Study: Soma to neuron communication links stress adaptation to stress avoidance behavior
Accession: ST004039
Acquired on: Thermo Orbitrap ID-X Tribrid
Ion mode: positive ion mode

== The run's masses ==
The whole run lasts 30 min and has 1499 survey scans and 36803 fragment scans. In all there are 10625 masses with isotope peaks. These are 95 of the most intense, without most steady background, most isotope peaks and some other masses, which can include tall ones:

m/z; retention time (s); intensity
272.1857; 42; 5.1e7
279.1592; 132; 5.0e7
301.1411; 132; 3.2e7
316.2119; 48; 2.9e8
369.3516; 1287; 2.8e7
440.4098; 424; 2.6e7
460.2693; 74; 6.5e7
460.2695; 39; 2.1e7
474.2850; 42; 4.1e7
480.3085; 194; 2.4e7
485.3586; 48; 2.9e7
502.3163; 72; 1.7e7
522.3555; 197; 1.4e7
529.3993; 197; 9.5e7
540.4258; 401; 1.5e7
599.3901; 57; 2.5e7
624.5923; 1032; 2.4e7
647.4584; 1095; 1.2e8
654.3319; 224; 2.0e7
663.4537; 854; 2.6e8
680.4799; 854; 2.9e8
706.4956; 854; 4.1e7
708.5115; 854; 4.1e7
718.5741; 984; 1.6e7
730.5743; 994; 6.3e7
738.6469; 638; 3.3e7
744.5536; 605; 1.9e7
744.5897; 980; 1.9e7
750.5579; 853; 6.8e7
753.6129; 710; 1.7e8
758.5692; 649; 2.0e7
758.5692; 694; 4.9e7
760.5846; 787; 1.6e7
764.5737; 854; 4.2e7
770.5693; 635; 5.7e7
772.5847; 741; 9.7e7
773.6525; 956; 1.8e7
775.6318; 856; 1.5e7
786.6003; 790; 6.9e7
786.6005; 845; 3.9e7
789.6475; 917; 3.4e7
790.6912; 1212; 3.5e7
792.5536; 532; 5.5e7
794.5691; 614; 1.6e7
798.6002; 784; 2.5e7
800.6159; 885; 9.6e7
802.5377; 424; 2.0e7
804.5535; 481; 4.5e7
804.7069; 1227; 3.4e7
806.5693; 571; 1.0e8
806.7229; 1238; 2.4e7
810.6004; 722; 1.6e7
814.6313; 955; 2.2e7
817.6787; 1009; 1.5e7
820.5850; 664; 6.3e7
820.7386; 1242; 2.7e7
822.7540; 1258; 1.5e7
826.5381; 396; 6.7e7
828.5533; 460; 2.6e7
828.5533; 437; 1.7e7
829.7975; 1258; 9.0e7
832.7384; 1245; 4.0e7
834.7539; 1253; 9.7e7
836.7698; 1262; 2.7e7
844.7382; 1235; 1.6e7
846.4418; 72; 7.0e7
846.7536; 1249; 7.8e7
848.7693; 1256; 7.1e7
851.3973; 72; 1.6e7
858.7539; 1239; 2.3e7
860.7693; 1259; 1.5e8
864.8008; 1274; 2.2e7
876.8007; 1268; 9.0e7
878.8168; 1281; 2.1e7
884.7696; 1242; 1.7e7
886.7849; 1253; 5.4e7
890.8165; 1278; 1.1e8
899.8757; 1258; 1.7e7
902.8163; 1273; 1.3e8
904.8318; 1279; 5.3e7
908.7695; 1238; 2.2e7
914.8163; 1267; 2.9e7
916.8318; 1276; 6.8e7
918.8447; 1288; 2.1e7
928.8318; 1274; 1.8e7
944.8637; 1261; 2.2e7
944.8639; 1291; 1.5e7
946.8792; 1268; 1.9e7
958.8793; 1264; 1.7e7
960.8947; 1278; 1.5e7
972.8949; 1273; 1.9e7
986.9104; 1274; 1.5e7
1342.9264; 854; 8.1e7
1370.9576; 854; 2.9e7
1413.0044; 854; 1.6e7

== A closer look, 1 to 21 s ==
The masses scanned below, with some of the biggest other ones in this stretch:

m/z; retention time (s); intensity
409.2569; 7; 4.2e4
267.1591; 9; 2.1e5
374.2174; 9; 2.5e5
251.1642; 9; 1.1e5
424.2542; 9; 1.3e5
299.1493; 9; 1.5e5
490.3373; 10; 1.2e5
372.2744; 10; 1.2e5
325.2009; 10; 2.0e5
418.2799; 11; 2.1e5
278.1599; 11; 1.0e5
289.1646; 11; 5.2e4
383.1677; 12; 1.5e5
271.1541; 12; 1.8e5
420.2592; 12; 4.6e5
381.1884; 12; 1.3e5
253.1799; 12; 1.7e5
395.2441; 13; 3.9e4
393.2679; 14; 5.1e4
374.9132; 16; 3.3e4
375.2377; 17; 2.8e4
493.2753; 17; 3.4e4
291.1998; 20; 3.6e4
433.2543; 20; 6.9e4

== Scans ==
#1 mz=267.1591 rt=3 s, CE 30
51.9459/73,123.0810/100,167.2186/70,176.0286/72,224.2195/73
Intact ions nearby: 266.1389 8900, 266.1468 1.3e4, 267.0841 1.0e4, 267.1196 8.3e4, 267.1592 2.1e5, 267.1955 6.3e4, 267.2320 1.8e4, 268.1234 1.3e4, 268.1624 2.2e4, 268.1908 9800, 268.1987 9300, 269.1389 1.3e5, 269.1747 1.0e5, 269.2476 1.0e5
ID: Tentative composition C15H23O4+.

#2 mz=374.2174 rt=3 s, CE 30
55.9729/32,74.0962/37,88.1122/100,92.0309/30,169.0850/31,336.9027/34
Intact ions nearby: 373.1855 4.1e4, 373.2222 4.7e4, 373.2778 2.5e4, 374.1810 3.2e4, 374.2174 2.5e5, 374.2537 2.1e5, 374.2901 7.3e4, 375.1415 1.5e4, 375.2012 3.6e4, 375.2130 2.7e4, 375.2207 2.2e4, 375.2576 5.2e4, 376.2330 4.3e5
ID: Tentative composition C18H32NO7+. A better scan would help confirm this. Confidence 0.84. The spectrum may be mixed.
Peak assignments: m/z 169.0850 C9H13O3+

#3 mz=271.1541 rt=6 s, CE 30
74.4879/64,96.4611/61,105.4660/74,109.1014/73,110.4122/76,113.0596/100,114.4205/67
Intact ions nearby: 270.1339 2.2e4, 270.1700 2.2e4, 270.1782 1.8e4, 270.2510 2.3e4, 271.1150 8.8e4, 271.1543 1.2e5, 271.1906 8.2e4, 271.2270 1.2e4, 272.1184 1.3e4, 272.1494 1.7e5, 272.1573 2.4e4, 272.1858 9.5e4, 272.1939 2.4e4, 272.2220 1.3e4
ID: Tentative composition C14H23O5+. A better scan would help confirm this. Some main peaks are unassigned, so the spectrum may be mixed. The spectrum may be mixed.

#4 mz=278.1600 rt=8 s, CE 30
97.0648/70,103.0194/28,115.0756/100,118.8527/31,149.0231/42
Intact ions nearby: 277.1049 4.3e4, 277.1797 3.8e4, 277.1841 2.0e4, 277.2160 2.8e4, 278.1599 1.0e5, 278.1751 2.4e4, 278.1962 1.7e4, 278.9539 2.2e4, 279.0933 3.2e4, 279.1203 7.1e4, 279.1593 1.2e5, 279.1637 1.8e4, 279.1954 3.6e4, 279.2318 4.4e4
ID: Likely formula C12H20O6 ([M+NH4]+, ion C12H24NO6+). A better scan would help confirm this. Confidence 0.86.
Peak assignments: m/z 97.0648 C6H9O+ (C6H15NO5 lost) | m/z 115.0756 C6H11O2+ (C6H13NO4 lost) | m/z 149.0231 C8H5O3+

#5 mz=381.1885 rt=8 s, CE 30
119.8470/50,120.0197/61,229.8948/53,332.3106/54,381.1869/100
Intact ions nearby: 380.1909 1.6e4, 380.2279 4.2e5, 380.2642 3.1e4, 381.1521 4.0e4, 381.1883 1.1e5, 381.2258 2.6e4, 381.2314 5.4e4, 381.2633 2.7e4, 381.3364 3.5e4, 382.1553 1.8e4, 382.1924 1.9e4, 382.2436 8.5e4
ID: Tentative composition C18H30NaO7+. This ion alone may not settle the call. The spectrum may be mixed.

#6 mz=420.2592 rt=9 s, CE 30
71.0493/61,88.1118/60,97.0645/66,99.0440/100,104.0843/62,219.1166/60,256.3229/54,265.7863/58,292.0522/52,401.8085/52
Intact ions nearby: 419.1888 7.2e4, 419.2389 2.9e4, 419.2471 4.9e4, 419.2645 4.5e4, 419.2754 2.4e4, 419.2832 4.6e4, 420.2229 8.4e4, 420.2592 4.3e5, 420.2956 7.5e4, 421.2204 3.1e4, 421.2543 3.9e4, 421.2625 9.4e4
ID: Tentative composition C20H38NO8+. A better scan would help confirm this. Confidence 0.70.
Peak assignments: m/z 71.0493 C4H7O+ | m/z 88.1118 C5H14N+ | m/z 97.0645 C6H9O+ | m/z 99.0440 C5H7O2+ | m/z 219.1166 C17H15+

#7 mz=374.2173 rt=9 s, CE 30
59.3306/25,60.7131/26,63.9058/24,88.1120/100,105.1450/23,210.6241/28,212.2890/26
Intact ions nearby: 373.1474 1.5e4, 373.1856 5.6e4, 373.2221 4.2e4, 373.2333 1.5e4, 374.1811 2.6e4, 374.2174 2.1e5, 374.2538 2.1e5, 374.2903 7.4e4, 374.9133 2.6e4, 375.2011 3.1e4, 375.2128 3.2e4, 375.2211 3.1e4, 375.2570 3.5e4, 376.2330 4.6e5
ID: Tentative composition C18H32NO7+. A better scan would help confirm this. Some main peaks are unassigned, so the spectrum may be mixed. The spectrum may be mixed.

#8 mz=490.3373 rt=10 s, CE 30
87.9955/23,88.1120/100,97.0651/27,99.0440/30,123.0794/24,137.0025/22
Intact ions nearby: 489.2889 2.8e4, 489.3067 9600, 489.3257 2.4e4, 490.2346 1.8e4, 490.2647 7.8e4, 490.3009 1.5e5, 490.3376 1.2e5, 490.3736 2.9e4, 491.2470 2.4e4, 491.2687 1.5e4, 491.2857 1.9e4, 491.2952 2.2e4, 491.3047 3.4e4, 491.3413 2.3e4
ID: Small ions: 99.0440 C5H7O2+, 88.1120 C5H14N+. The spectrum may be mixed.

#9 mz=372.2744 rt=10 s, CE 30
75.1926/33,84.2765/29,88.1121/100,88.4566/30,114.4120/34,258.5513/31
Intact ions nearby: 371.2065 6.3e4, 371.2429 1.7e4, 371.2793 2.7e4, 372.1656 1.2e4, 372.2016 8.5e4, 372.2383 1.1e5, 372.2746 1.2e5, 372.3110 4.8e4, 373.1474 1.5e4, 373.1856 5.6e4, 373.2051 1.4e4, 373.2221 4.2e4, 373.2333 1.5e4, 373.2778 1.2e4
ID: Composition C20H38NO5+; not identified further. A better scan would help confirm this. Some main peaks are unassigned, so the spectrum may be mixed. The spectrum may be mixed.

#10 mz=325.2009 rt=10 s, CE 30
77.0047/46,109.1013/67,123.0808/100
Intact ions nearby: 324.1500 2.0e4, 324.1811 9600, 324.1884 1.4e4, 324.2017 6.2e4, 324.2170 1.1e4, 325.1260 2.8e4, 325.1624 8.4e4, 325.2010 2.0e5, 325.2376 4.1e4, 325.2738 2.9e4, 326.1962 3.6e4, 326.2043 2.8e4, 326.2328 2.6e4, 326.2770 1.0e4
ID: Composition C18H29O5+; not identified further. A better scan would help confirm this. Confidence 0.97.
Peak assignments: m/z 109.1013 C8H13+ | m/z 123.0808 C8H11O+

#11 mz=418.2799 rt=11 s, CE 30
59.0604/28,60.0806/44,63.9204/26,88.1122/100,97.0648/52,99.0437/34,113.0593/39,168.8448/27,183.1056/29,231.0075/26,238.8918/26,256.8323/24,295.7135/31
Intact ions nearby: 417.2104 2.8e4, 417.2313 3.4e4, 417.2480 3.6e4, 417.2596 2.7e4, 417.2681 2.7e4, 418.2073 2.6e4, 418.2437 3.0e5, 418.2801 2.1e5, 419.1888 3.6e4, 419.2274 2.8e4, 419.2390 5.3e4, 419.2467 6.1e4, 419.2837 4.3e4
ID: Tentative composition C21H40NO7+. A better scan would help confirm this. Confidence 0.88. The spectrum may be mixed.
Peak assignments: m/z 60.0806 C3H10N+ | m/z 88.1122 C5H14N+ | m/z 97.0648 C6H9O+ | m/z 99.0437 C5H7O2+ | m/z 113.0593 C6H9O2+

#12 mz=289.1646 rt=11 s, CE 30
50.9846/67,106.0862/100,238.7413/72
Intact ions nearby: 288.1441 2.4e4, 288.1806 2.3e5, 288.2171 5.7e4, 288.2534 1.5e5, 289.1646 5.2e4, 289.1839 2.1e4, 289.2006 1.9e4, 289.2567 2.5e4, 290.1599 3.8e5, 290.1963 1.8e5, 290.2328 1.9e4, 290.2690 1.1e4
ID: Tentative composition C14H25O6+. This ion alone may not settle the call. Some main peaks are unassigned, so the spectrum may be mixed. The spectrum may be mixed.

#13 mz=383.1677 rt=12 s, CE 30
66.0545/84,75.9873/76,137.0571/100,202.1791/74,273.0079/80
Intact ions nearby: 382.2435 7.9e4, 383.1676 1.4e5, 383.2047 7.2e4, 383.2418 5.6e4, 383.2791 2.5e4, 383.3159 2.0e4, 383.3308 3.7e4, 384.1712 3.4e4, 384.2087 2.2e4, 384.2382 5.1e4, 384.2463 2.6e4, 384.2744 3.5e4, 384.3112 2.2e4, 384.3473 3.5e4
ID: Tentative composition C17H28NaO8+. This ion alone may not settle the call. The spectrum may be mixed.

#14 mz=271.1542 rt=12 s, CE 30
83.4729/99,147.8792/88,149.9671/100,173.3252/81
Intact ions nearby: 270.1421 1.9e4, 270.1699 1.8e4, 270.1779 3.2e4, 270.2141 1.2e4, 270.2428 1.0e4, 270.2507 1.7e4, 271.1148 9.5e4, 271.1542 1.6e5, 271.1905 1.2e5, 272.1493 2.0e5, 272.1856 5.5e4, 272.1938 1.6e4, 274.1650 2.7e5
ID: Composition C14H23O5+; not identified further. A better scan would help confirm this. Some main peaks are unassigned, so the spectrum may be mixed. The spectrum may be mixed.

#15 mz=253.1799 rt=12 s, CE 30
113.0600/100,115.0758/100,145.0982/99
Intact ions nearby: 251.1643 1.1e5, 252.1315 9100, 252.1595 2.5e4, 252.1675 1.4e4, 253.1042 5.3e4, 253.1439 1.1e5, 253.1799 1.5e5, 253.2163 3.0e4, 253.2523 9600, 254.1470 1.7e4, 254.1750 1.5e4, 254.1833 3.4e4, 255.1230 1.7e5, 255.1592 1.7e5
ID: Tentative composition C15H25O3+. Confidence 0.85. The spectrum may be mixed.
Peak assignments: m/z 113.0600 C6H9O2+ (C9H16O lost) | m/z 115.0758 C6H11O2+ (C9H14O lost)

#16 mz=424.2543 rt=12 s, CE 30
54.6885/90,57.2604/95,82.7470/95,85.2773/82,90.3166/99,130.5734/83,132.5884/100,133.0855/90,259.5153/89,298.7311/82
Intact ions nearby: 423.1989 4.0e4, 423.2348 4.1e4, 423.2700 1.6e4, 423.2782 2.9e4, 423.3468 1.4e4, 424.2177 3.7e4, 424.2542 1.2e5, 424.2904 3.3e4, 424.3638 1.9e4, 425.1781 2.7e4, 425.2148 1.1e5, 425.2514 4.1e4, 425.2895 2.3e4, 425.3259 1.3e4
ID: Tentative composition C19H38NO9+. This ion alone may not settle the call. Some main peaks are unassigned, so the spectrum may be mixed.

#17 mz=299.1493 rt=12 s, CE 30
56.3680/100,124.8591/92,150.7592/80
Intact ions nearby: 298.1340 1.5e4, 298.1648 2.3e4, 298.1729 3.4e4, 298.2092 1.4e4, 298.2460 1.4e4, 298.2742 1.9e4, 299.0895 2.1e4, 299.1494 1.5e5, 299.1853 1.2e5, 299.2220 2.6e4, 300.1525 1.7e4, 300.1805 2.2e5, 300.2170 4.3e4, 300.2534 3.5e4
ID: Tentative composition C15H23O6+. A better scan would help confirm this. Some main peaks are unassigned, so the spectrum may be mixed. The spectrum may be mixed.

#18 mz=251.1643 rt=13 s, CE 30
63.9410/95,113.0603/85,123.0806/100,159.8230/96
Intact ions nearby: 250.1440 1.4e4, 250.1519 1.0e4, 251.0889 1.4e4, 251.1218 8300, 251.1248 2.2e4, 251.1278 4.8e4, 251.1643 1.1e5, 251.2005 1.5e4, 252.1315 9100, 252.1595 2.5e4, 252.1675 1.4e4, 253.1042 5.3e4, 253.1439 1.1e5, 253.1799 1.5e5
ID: Tentative composition C15H23O3+.

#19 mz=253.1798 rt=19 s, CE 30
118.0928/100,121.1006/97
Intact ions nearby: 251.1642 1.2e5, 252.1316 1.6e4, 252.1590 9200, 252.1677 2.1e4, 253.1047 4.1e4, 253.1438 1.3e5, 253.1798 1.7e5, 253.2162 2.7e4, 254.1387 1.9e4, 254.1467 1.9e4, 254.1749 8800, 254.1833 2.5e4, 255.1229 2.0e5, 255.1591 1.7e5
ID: Tentative composition C15H25O3+. A better scan would help confirm this. The spectrum may be mixed.

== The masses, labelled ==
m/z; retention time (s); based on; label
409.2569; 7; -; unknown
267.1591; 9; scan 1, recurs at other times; tentatively C15H23O4+ (perhaps background, or a peak's tail)
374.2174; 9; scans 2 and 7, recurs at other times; tentatively C18H32NO7+ (the spectrum may be mixed) (perhaps background, or a peak's tail)
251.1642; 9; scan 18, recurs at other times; tentatively C15H23O3+ (perhaps background, or a peak's tail)
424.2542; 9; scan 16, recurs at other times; tentatively C19H38NO9+ (the spectrum may be mixed) (perhaps background, or a peak's tail)
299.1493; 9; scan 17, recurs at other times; tentatively C15H23O6+ (the spectrum may be mixed) (perhaps background, or a peak's tail)
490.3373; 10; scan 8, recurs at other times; unknown (perhaps background, or a peak's tail)
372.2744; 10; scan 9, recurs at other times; probably C20H38NO5+ (the spectrum may be mixed) (perhaps background, or a peak's tail)
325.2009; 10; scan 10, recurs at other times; probably C18H29O5+ (perhaps background, or a peak's tail)
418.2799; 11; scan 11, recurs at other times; tentatively C21H40NO7+ (the spectrum may be mixed) (perhaps background, or a peak's tail)
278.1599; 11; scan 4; probably C12H20O6 [M+NH4]+
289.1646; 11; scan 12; tentatively C14H25O6+ (the spectrum may be mixed)
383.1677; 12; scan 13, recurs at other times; tentatively C17H28NaO8+ (the spectrum may be mixed) (perhaps background, or a peak's tail)
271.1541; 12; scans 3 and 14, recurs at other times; tentatively C14H23O5+ (the spectrum may be mixed) (perhaps background, or a peak's tail)
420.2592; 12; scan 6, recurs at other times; tentatively C20H38NO8+ (perhaps background, or a peak's tail)
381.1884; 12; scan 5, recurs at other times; tentatively C18H30NaO7+ (the spectrum may be mixed) (perhaps background, or a peak's tail)
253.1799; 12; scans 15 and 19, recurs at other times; tentatively C15H25O3+ (the spectrum may be mixed) (perhaps background, or a peak's tail)
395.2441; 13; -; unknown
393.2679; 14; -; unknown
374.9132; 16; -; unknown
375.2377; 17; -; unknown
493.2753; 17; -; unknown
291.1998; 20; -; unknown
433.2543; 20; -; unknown